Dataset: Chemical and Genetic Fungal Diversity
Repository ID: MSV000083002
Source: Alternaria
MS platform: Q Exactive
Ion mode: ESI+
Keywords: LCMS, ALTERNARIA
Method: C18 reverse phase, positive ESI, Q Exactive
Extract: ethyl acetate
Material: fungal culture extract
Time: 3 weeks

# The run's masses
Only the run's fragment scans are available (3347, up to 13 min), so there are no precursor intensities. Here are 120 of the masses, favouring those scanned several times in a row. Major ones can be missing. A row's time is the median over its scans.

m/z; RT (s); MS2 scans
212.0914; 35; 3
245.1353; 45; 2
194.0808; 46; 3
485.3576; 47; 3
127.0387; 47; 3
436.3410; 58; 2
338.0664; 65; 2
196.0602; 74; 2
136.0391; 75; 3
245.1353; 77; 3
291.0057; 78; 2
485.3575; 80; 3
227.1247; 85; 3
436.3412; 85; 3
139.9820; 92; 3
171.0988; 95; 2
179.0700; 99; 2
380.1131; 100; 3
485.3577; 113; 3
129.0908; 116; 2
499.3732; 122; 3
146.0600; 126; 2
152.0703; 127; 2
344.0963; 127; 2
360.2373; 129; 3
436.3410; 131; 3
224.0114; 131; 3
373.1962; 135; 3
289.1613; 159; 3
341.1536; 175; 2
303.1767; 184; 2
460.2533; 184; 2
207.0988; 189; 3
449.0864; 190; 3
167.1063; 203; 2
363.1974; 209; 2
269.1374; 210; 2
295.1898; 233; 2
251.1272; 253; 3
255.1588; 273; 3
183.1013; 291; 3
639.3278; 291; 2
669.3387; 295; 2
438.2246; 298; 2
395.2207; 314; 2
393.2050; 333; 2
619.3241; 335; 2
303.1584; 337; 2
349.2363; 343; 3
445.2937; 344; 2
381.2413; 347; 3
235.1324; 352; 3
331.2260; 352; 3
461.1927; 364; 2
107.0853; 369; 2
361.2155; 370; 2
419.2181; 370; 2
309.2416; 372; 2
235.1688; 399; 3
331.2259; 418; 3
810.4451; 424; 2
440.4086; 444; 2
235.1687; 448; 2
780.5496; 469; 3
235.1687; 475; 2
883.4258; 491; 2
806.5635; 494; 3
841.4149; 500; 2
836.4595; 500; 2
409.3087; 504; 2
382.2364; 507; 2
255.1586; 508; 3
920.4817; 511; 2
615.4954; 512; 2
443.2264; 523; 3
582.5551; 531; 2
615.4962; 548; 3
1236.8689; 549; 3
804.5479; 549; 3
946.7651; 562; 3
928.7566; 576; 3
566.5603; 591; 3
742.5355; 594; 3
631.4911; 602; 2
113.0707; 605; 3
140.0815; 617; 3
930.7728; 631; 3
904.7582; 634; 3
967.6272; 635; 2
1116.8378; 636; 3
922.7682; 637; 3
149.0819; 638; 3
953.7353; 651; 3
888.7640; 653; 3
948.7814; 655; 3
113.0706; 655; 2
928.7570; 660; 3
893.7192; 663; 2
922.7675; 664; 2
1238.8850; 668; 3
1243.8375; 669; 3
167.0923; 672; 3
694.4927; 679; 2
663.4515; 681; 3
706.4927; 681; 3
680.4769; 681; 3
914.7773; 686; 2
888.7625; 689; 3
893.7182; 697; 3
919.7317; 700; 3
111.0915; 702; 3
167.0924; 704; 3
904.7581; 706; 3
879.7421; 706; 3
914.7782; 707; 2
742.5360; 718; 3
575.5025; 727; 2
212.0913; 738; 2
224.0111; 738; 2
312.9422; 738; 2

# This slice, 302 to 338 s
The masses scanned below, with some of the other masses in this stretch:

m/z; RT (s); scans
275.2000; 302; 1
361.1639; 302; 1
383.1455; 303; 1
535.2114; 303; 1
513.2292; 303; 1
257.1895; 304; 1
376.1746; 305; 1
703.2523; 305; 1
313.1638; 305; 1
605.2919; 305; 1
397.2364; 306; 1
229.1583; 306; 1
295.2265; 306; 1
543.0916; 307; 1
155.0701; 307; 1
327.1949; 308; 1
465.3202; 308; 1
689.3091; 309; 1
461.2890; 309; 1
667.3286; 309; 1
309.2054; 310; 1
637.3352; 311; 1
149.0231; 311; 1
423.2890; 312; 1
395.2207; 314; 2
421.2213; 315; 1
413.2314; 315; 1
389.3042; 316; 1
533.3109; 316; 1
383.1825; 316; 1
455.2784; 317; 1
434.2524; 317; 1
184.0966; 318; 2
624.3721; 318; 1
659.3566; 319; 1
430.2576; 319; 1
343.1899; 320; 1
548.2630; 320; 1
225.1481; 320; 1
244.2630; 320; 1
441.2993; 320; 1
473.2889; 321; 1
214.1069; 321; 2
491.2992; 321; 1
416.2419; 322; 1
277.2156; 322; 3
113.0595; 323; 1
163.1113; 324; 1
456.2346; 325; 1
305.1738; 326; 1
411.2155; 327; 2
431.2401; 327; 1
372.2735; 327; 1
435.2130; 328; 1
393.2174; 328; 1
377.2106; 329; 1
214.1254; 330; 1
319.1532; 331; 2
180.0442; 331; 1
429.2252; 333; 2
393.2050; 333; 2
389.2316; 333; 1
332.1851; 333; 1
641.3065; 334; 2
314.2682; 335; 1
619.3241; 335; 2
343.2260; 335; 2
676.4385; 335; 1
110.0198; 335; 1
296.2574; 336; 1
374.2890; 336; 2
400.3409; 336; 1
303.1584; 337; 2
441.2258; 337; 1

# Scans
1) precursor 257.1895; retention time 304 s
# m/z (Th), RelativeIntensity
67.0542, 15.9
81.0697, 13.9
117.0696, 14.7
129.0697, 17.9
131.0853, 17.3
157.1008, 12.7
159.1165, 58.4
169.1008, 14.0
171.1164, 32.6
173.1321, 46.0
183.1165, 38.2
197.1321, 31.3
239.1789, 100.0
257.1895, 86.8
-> Composition C18H25O+; not identified further.
Peaks: m/z 257.1895 C18H25O+ (precursor) | m/z 239.1789 C18H23+ | m/z 197.1321 C15H17+ | m/z 183.1165 C14H15+ | m/z 173.1321 C13H17+ | m/z 171.1164 C13H15+ | m/z 169.1008 C13H13+ | m/z 159.1165 C12H15+ | m/z 157.1008 C12H13+ | m/z 131.0853 C10H11+ | m/z 129.0697 C10H9+ | m/z 117.0696 C9H9+ | m/z 81.0697 C6H9+ | m/z 67.0542 C5H7+

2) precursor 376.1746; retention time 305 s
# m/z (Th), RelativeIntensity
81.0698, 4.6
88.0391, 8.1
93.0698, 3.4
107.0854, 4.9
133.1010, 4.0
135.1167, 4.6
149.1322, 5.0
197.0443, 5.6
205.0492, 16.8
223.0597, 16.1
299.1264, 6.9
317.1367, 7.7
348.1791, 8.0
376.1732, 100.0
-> Likely formula C20H25NO6 ([M+H]+, ion C20H26NO6+).
Peaks: m/z 376.1732 C20H26NO6+ (precursor) | m/z 348.1791 C19H26NO5+ | m/z 317.1367 C18H21O5+ | m/z 299.1264 C18H19O4+ | m/z 223.0597 C11H11O5+ | m/z 205.0492 C11H9O4+ | m/z 197.0443 C9H9O5+ | m/z 149.1322 C11H17+ | m/z 135.1167 C10H15+ | m/z 133.1010 C10H13+ | m/z 107.0854 C8H11+ | m/z 93.0698 C7H9+ | m/z 88.0391 C3H6NO2+ | m/z 81.0698 C6H9+

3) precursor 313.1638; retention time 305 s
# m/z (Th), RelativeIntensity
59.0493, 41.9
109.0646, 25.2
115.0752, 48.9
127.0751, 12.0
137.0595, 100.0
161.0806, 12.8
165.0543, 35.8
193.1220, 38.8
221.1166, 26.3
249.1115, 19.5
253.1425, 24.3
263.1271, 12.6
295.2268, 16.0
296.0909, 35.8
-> Likely formula C16H24O6 ([M+H]+, ion C16H25O6+).
Structure candidates for C16H24O6 [M+H]+, most likely first: 0.35 Murranofuran A, CCC(C)(C(=O)OC)C(=O)C1=COC(OC)C1C(C)C(C)=O | 0.65 other
Peaks: m/z 263.1271 C15H19O4+ | m/z 253.1425 C14H21O4+ | m/z 249.1115 C14H17O4+ | m/z 221.1166 C13H17O3+ | m/z 193.1220 C12H17O2+ | m/z 165.0543 C9H9O3+ | m/z 161.0806 C7H13O4+ | m/z 137.0595 C8H9O2+ | m/z 127.0751 C7H11O2+ | m/z 115.0752 C6H11O2+ | m/z 109.0646 C7H9O+ | m/z 59.0493 C3H7O+

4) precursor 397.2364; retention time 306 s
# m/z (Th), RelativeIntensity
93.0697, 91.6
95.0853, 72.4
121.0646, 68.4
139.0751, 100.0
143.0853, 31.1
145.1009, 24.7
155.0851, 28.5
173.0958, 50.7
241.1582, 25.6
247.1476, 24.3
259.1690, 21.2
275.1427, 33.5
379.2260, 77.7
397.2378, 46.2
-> Composition C25H33O4+; not identified further.
Peaks: m/z 397.2378 C25H33O4+ (precursor) | m/z 379.2260 C25H31O3+ | m/z 259.1690 C17H23O2+ | m/z 247.1476 C19H19+ | m/z 241.1582 C17H21O+ | m/z 173.0958 C12H13O+ | m/z 155.0851 C12H11+ | m/z 145.1009 C11H13+ | m/z 143.0853 C11H11+ | m/z 139.0751 C8H11O2+ | m/z 121.0646 C8H9O+ | m/z 95.0853 C7H11+ | m/z 93.0697 C7H9+

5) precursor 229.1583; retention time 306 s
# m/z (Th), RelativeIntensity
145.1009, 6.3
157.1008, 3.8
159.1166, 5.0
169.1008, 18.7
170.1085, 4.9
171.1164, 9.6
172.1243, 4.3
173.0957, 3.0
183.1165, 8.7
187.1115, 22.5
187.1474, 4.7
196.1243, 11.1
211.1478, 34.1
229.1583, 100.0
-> Composition C16H21O+; not identified further.
Peaks: m/z 229.1583 C16H21O+ (precursor) | m/z 211.1478 C16H19+ | m/z 196.1243 C15H16+• | m/z 187.1474 C14H19+ | m/z 187.1115 C13H15O+ | m/z 183.1165 C14H15+ | m/z 173.0957 C12H13O+ | m/z 172.1243 C13H16+• | m/z 171.1164 C13H15+ | m/z 170.1085 C13H14+• | m/z 169.1008 C13H13+ | m/z 159.1166 C12H15+ | m/z 157.1008 C12H13+ | m/z 145.1009 C11H13+

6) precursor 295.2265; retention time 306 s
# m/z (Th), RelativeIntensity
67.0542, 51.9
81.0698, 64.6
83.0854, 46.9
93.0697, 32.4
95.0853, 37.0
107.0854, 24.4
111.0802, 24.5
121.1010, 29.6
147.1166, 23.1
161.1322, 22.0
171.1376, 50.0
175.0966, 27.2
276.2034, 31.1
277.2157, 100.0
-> Composition C18H31O3+; not identified further.
Peaks: m/z 277.2157 C18H29O2+ | m/z 171.1376 C10H19O2+ | m/z 161.1322 C12H17+ | m/z 147.1166 C11H15+ | m/z 121.1010 C9H13+ | m/z 111.0802 C7H11O+ | m/z 107.0854 C8H11+ | m/z 95.0853 C7H11+ | m/z 93.0697 C7H9+ | m/z 83.0854 C6H11+ | m/z 81.0698 C6H9+ | m/z 67.0542 C5H7+

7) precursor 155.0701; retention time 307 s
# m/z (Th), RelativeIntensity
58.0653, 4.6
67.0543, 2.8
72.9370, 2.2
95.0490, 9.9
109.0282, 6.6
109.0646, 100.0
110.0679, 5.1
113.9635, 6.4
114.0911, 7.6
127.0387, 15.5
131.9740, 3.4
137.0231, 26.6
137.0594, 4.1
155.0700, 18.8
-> Likely formula C8H10O3 ([M+H]+, ion C8H11O3+).
Peaks: m/z 155.0700 C8H11O3+ (precursor) | m/z 137.0594 C8H9O2+ | m/z 127.0387 C6H7O3+ | m/z 109.0646 C7H9O+ | m/z 109.0282 C6H5O2+ | m/z 95.0490 C6H7O+

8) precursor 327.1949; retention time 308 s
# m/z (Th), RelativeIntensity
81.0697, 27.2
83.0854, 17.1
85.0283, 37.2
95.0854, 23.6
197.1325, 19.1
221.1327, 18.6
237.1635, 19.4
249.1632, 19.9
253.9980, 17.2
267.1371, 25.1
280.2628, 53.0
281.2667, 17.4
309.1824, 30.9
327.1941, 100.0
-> Tentative composition C21H27O3+.
Structure candidates for C21H28O4 [M+H-H2O]+, most likely first: 0.25 Formebolone, CC12C=C(C=O)C(=O)C=C1CCC1C2C(O)CC2(C)C1CCC2(C)O | 0.75 other
Peaks: m/z 327.1941 C21H27O3+ (precursor) | m/z 267.1371 C18H19O2+ | m/z 249.1632 C19H21+ | m/z 237.1635 C18H21+ | m/z 221.1327 C17H17+ | m/z 197.1325 C15H17+ | m/z 95.0854 C7H11+ | m/z 85.0283 C4H5O2+ | m/z 83.0854 C6H11+ | m/z 81.0697 C6H9+

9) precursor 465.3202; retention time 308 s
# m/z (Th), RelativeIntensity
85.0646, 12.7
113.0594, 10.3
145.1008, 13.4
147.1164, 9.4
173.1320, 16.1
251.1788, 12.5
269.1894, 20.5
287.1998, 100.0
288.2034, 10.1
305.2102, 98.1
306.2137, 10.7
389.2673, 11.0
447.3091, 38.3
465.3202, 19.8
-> Composition C27H45O6+; not identified further. Class: Steroids and steroid derivatives.
Peaks: m/z 465.3202 C27H45O6+ (precursor) | m/z 447.3091 C27H43O5+ | m/z 389.2673 C24H37O4+ | m/z 305.2102 C19H29O3+ | m/z 287.1998 C19H27O2+ | m/z 251.1788 C19H23+ | m/z 173.1320 C13H17+ | m/z 147.1164 C11H15+ | m/z 145.1008 C11H13+ | m/z 113.0594 C6H9O2+ | m/z 85.0646 C5H9O+

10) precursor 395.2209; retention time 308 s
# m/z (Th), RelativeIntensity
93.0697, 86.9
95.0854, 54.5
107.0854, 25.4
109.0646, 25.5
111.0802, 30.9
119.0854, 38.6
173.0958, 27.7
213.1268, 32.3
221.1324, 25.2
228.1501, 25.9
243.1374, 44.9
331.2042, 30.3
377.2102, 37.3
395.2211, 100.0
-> Composition C25H31O4+; not identified further.
Peaks: m/z 395.2211 C25H31O4+ (precursor) | m/z 377.2102 C25H29O3+ | m/z 331.2042 C24H27O+ | m/z 243.1374 C16H19O2+ | m/z 228.1501 C16H20O+• | m/z 221.1324 C17H17+ | m/z 213.1268 C15H17O+ | m/z 173.0958 C12H13O+ | m/z 119.0854 C9H11+ | m/z 111.0802 C7H11O+ | m/z 109.0646 C7H9O+ | m/z 107.0854 C8H11+ | m/z 95.0854 C7H11+ | m/z 93.0697 C7H9+

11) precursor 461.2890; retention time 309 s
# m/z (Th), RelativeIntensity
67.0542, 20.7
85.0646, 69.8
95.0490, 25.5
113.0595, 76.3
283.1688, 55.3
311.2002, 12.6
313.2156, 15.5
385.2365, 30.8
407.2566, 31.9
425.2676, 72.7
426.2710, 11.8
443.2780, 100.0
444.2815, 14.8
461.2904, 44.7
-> Composition C27H41O6+; not identified further.
Peaks: m/z 461.2904 C27H41O6+ (precursor) | m/z 443.2780 C27H39O5+ | m/z 425.2676 C27H37O4+ | m/z 407.2566 C27H35O3+ | m/z 385.2365 C24H33O4+ | m/z 313.2156 C21H29O2+ | m/z 311.2002 C21H27O2+ | m/z 283.1688 C19H23O2+ | m/z 113.0595 C6H9O2+ | m/z 95.0490 C6H7O+ | m/z 85.0646 C5H9O+ | m/z 67.0542 C5H7+

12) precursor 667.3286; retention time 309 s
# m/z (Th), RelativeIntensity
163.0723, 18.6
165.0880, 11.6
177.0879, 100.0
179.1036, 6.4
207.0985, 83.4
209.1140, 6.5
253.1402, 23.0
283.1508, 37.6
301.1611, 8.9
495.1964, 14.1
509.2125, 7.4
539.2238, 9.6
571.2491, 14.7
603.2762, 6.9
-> Formula: undetermined. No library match.

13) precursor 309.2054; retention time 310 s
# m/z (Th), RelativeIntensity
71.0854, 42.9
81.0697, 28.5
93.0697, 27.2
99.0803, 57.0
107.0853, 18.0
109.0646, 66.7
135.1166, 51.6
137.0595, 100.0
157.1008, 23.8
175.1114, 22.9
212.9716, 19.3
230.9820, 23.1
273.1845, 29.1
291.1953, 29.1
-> Composition C18H29O4+; not identified further.
Peaks: m/z 291.1953 C18H27O3+ | m/z 273.1845 C18H25O2+ | m/z 175.1114 C12H15O+ | m/z 157.1008 C12H13+ | m/z 137.0595 C8H9O2+ | m/z 135.1166 C10H15+ | m/z 109.0646 C7H9O+ | m/z 107.0853 C8H11+ | m/z 99.0803 C6H11O+ | m/z 93.0697 C7H9+ | m/z 81.0697 C6H9+ | m/z 71.0854 C5H11+

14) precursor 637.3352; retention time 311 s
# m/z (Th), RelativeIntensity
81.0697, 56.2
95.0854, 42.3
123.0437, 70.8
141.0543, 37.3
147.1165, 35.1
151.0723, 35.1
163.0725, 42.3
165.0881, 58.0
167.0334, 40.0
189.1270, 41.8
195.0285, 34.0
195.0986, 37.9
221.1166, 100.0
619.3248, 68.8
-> Mass differences fit H2O to 619.3248. Low-mass fragments fit 147.1165 C11H15+, 141.0543 C7H9O3+, 123.0437 C7H7O2+, 95.0854 C7H11+, 81.0697 C6H9+. Ranked ion formulas (unconfirmed): C35H50NaO9+, score 0.30. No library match.

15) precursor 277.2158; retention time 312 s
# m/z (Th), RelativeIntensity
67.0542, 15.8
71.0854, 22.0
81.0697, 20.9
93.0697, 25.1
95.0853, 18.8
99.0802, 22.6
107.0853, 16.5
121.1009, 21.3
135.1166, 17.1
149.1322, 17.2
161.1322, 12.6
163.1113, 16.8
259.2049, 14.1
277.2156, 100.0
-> Composition C18H29O2+; not identified further.
Peaks: m/z 277.2156 C18H29O2+ (precursor) | m/z 259.2049 C18H27O+ | m/z 163.1113 C11H15O+ | m/z 161.1322 C12H17+ | m/z 149.1322 C11H17+ | m/z 135.1166 C10H15+ | m/z 121.1009 C9H13+ | m/z 107.0853 C8H11+ | m/z 99.0802 C6H11O+ | m/z 95.0853 C7H11+ | m/z 93.0697 C7H9+ | m/z 81.0697 C6H9+ | m/z 71.0854 C5H11+ | m/z 67.0542 C5H7+

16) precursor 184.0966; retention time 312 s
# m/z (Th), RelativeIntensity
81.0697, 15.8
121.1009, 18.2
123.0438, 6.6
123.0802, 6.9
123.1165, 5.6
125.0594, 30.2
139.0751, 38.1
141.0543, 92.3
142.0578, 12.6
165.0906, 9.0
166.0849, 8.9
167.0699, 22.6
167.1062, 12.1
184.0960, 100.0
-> Composition C9H14NO3+; not identified further.
Peaks: m/z 184.0960 C9H14NO3+ (precursor) | m/z 167.0699 C9H11O3+ | m/z 141.0543 C7H9O3+ | m/z 139.0751 C8H11O2+ | m/z 125.0594 C7H9O2+ | m/z 123.0802 C8H11O+ | m/z 123.0438 C7H7O2+ | m/z 81.0697 C6H9+

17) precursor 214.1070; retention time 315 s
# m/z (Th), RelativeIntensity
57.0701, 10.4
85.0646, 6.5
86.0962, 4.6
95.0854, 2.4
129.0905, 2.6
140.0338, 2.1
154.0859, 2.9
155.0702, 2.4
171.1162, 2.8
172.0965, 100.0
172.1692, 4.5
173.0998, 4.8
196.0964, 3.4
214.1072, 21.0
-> Composition C10H16NO4+; not identified further.
Peaks: m/z 214.1072 C10H16NO4+ (precursor) | m/z 172.0965 C8H14NO3+ | m/z 86.0962 C5H12N+ | m/z 85.0646 C5H9O+ | m/z 57.0701 C4H9+

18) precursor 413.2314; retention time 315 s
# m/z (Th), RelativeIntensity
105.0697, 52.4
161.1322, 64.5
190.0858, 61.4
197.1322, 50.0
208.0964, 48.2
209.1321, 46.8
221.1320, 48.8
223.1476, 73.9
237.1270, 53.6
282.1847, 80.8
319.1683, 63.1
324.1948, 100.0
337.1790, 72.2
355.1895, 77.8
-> Tentative composition C25H33O5+.
Peaks: m/z 355.1895 C22H27O4+ | m/z 337.1790 C22H25O3+ | m/z 319.1683 C22H23O2+ | m/z 237.1270 C17H17O+ | m/z 223.1476 C17H19+ | m/z 221.1320 C17H17+ | m/z 209.1321 C16H17+ | m/z 197.1322 C15H17+ | m/z 161.1322 C12H17+ | m/z 105.0697 C8H9+

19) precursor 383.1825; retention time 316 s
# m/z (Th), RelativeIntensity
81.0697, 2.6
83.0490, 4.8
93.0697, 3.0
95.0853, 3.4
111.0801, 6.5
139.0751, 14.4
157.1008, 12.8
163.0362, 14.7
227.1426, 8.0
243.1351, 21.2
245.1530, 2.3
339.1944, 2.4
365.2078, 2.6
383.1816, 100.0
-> Tentative composition C21H28NaO5+.
Peaks: m/z 383.1816 C21H28NaO5+ (precursor) | m/z 245.1530 C16H21O2+ | m/z 243.1351 C14H20NaO2+ | m/z 227.1426 C16H19O+ | m/z 163.0362 C7H8NaO3+ | m/z 157.1008 C12H13+ | m/z 139.0751 C8H11O2+ | m/z 111.0801 C7H11O+ | m/z 95.0853 C7H11+ | m/z 93.0697 C7H9+ | m/z 83.0490 C5H7O+ | m/z 81.0697 C6H9+

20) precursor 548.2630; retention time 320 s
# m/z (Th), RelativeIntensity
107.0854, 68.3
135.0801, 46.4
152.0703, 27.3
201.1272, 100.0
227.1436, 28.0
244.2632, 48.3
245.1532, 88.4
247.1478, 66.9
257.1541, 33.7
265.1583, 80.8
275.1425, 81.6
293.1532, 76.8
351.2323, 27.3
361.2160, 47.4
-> Tentative composition C32H38NO7+.
Structure candidates for C32H37NO7 [M+H]+, most likely first: 0.31 Cytochalasin L, CC(=O)OC1C(=O)C=CC(=O)OC23C(=O)NC(Cc4ccccc4)C2C(C)C2(C)OC2C3C=CCC(C)C=C1C | 0.69 other
Peaks: m/z 361.2160 C25H29O2+ | m/z 351.2323 C24H31O2+ | m/z 293.1532 C20H21O2+ | m/z 275.1425 C20H19O+ | m/z 265.1583 C19H21O+ | m/z 247.1478 C19H19+ | m/z 245.1532 C16H21O2+ | m/z 201.1272 C14H17O+ | m/z 152.0703 C8H10NO2+ | m/z 135.0801 C9H11O+ | m/z 107.0854 C8H11+

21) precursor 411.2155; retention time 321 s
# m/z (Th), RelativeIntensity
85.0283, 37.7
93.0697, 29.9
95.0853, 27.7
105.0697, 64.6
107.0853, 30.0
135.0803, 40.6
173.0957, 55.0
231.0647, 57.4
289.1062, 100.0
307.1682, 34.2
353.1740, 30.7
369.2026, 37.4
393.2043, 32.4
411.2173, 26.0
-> Tentative composition C25H31O5+.
Peaks: m/z 411.2173 C25H31O5+ (precursor) | m/z 393.2043 C25H29O4+ | m/z 353.1740 C22H25O4+ | m/z 307.1682 C21H23O2+ | m/z 289.1062 C16H17O5+ | m/z 231.0647 C13H11O4+ | m/z 173.0957 C12H13O+ | m/z 135.0803 C9H11O+ | m/z 107.0853 C8H11+ | m/z 105.0697 C8H9+ | m/z 95.0853 C7H11+ | m/z 93.0697 C7H9+ | m/z 85.0283 C4H5O2+

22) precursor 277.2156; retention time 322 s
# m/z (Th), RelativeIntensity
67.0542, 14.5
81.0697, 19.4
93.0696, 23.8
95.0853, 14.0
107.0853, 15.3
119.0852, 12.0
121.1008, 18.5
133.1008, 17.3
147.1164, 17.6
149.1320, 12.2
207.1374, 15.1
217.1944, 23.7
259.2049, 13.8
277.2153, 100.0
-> Composition C18H29O2+; not identified further. Class: Fatty Acyls.
Peaks: m/z 277.2153 C18H29O2+ (precursor) | m/z 259.2049 C18H27O+ | m/z 217.1944 C16H25+ | m/z 207.1374 C13H19O2+ | m/z 149.1320 C11H17+ | m/z 147.1164 C11H15+ | m/z 133.1008 C10H13+ | m/z 121.1008 C9H13+ | m/z 119.0852 C9H11+ | m/z 107.0853 C8H11+ | m/z 95.0853 C7H11+ | m/z 93.0696 C7H9+ | m/z 81.0697 C6H9+ | m/z 67.0542 C5H7+

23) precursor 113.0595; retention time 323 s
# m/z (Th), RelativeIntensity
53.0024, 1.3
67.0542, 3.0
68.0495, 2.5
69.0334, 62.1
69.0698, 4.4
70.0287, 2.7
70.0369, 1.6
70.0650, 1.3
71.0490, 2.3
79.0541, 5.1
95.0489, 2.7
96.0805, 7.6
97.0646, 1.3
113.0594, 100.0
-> Composition C6H9O2+; not identified further. Possibly formed in the source.
Peaks: m/z 113.0594 C6H9O2+ (precursor) | m/z 95.0489 C6H7O+ | m/z 69.0698 C5H9+ | m/z 69.0334 C4H5O+ | m/z 67.0542 C5H7+

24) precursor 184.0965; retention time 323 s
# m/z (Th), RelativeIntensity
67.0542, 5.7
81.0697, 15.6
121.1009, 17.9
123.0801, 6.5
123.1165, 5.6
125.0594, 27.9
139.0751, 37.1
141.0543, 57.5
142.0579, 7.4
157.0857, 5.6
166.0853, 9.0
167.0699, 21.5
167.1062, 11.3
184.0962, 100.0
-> Composition C9H14NO3+; not identified further.
Peaks: m/z 184.0962 C9H14NO3+ (precursor) | m/z 167.0699 C9H11O3+ | m/z 166.0853 C9H12NO2+ | m/z 157.0857 C8H13O3+ | m/z 141.0543 C7H9O3+ | m/z 139.0751 C8H11O2+ | m/z 125.0594 C7H9O2+ | m/z 123.0801 C8H11O+ | m/z 81.0697 C6H9+ | m/z 67.0542 C5H7+

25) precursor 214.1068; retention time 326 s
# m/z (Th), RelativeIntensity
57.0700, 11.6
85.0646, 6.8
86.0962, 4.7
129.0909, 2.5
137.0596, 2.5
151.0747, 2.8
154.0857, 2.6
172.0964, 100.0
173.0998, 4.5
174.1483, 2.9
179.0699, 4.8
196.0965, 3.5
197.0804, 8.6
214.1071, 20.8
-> Composition C10H16NO4+; not identified further.
Peaks: m/z 214.1071 C10H16NO4+ (precursor) | m/z 197.0804 C10H13O4+ | m/z 179.0699 C10H11O3+ | m/z 172.0964 C8H14NO3+ | m/z 86.0962 C5H12N+ | m/z 85.0646 C5H9O+ | m/z 57.0700 C4H9+

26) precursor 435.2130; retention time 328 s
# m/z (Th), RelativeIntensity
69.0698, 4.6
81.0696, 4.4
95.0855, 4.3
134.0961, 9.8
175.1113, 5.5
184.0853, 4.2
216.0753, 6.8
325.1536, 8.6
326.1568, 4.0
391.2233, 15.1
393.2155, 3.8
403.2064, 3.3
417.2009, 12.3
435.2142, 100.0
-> Likely formula C25H32O5 ([M+Na]+, ion C25H32NaO5+). This ion alone may not settle the call.
Peaks: m/z 435.2142 C25H32NaO5+ (precursor) | m/z 391.2233 C24H32NaO3+ | m/z 216.0753 C11H13NaO3+• | m/z 184.0853 C11H13NaO+• | m/z 175.1113 C12H15O+ | m/z 95.0855 C7H11+ | m/z 81.0696 C6H9+ | m/z 69.0698 C5H9+

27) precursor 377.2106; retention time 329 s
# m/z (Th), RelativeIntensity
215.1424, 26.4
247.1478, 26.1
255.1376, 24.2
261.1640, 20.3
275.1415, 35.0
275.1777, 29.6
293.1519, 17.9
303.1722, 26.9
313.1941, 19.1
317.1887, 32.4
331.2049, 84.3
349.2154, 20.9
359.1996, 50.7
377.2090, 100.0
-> Composition C25H29O3+; not identified further.
Peaks: m/z 377.2090 C25H29O3+ (precursor) | m/z 359.1996 C25H27O2+ | m/z 349.2154 C24H29O2+ | m/z 331.2049 C24H27O+ | m/z 317.1887 C23H25O+ | m/z 313.1941 C24H25+ | m/z 275.1415 C20H19O+ | m/z 261.1640 C20H21+ | m/z 255.1376 C17H19O2+ | m/z 247.1478 C19H19+ | m/z 215.1424 C15H19O+

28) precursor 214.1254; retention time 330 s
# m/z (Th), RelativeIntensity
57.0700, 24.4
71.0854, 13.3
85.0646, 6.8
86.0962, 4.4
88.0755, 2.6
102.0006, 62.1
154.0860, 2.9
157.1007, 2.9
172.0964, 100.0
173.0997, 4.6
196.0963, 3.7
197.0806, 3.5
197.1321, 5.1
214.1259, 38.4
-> Composition C11H20NOS+; not identified further.

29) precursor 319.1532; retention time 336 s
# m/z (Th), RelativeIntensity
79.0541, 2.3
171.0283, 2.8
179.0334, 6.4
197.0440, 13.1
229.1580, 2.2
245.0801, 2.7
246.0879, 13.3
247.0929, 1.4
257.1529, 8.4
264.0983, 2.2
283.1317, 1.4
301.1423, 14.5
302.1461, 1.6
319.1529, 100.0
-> Likely formula C18H22O5 ([M+H]+, ion C18H23O5+).
Peaks: m/z 319.1529 C18H23O5+ (precursor) | m/z 301.1423 C18H21O4+ | m/z 283.1317 C18H19O3+ | m/z 264.0983 C14H16O5+• | m/z 257.1529 C17H21O2+ | m/z 246.0879 C14H14O4+• | m/z 245.0801 C14H13O4+ | m/z 229.1580 C16H21O+ | m/z 197.0440 C9H9O5+ | m/z 179.0334 C9H7O4+ | m/z 171.0283 C7H7O5+ | m/z 79.0541 C6H7+

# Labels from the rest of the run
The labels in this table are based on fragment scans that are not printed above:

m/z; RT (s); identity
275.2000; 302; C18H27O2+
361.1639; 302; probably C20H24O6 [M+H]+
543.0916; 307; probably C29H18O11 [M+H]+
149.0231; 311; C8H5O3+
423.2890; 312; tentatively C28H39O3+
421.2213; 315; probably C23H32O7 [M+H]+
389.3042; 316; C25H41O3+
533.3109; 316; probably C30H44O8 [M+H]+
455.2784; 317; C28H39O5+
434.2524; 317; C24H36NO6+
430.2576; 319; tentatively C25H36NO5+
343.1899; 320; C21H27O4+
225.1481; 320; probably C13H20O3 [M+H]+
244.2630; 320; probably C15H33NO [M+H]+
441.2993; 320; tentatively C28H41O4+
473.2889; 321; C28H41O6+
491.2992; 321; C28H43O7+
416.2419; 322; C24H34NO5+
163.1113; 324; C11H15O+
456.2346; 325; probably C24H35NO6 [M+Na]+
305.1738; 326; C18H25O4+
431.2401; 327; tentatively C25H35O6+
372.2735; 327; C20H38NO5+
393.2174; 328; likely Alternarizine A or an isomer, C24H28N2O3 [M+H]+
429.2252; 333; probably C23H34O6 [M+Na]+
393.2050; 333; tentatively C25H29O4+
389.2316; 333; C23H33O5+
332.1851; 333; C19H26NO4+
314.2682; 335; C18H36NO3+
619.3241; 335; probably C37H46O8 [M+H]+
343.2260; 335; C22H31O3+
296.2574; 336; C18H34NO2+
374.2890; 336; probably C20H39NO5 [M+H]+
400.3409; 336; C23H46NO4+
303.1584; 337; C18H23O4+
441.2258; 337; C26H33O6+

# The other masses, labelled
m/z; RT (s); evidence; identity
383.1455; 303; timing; probably [M+Na]+ of the molecule that gives 361.1639 (C20H24O6)
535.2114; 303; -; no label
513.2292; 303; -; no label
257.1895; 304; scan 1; C18H25O+
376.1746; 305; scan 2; probably C20H25NO6 [M+H]+
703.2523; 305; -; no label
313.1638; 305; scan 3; probably C16H24O6 [M+H]+
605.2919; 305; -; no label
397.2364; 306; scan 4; C25H33O4+
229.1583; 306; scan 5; C16H21O+
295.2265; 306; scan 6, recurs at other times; C18H31O3+ (perhaps background, or a peak's tail)
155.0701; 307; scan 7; probably C8H10O3 [M+H]+
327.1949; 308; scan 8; tentatively C21H27O3+
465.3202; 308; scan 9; C27H45O6+
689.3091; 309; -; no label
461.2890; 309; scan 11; C27H41O6+
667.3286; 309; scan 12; no label
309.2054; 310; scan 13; C18H29O4+
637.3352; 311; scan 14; no label
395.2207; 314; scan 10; C25H31O4+
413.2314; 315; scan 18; tentatively C25H33O5+
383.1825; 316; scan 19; tentatively C21H28NaO5+
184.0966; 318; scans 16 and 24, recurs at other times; C9H14NO3+ (perhaps background, or a peak's tail)
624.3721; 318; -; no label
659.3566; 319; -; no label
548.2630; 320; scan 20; tentatively C32H38NO7+
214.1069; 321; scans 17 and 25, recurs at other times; C10H16NO4+ (perhaps background, or a peak's tail)
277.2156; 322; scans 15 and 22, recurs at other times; C18H29O2+ (perhaps background, or a peak's tail)
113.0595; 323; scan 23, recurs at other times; C6H9O2+ (perhaps background, or a peak's tail)
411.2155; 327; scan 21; tentatively C25H31O5+
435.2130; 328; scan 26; probably C25H32O5 [M+Na]+
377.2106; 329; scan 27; C25H29O3+
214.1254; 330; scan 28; probably C11H20NOS+
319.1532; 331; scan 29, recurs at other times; probably C18H22O5 [M+H]+ (perhaps background, or a peak's tail)
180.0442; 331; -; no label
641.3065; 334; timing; probably [M+Na]+ of the molecule that gives 619.3241 (C37H46O8)
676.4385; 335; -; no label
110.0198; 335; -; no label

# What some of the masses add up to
- At 302 s, 2 masses probably come from one molecule, C20H24O6: 361.1639 [M+H]+ and 383.1455 [M+Na]+.
- At 335 s, 2 masses probably come from one molecule, C37H46O8: 619.3241 [M+H]+ and 641.3065 [M+Na]+.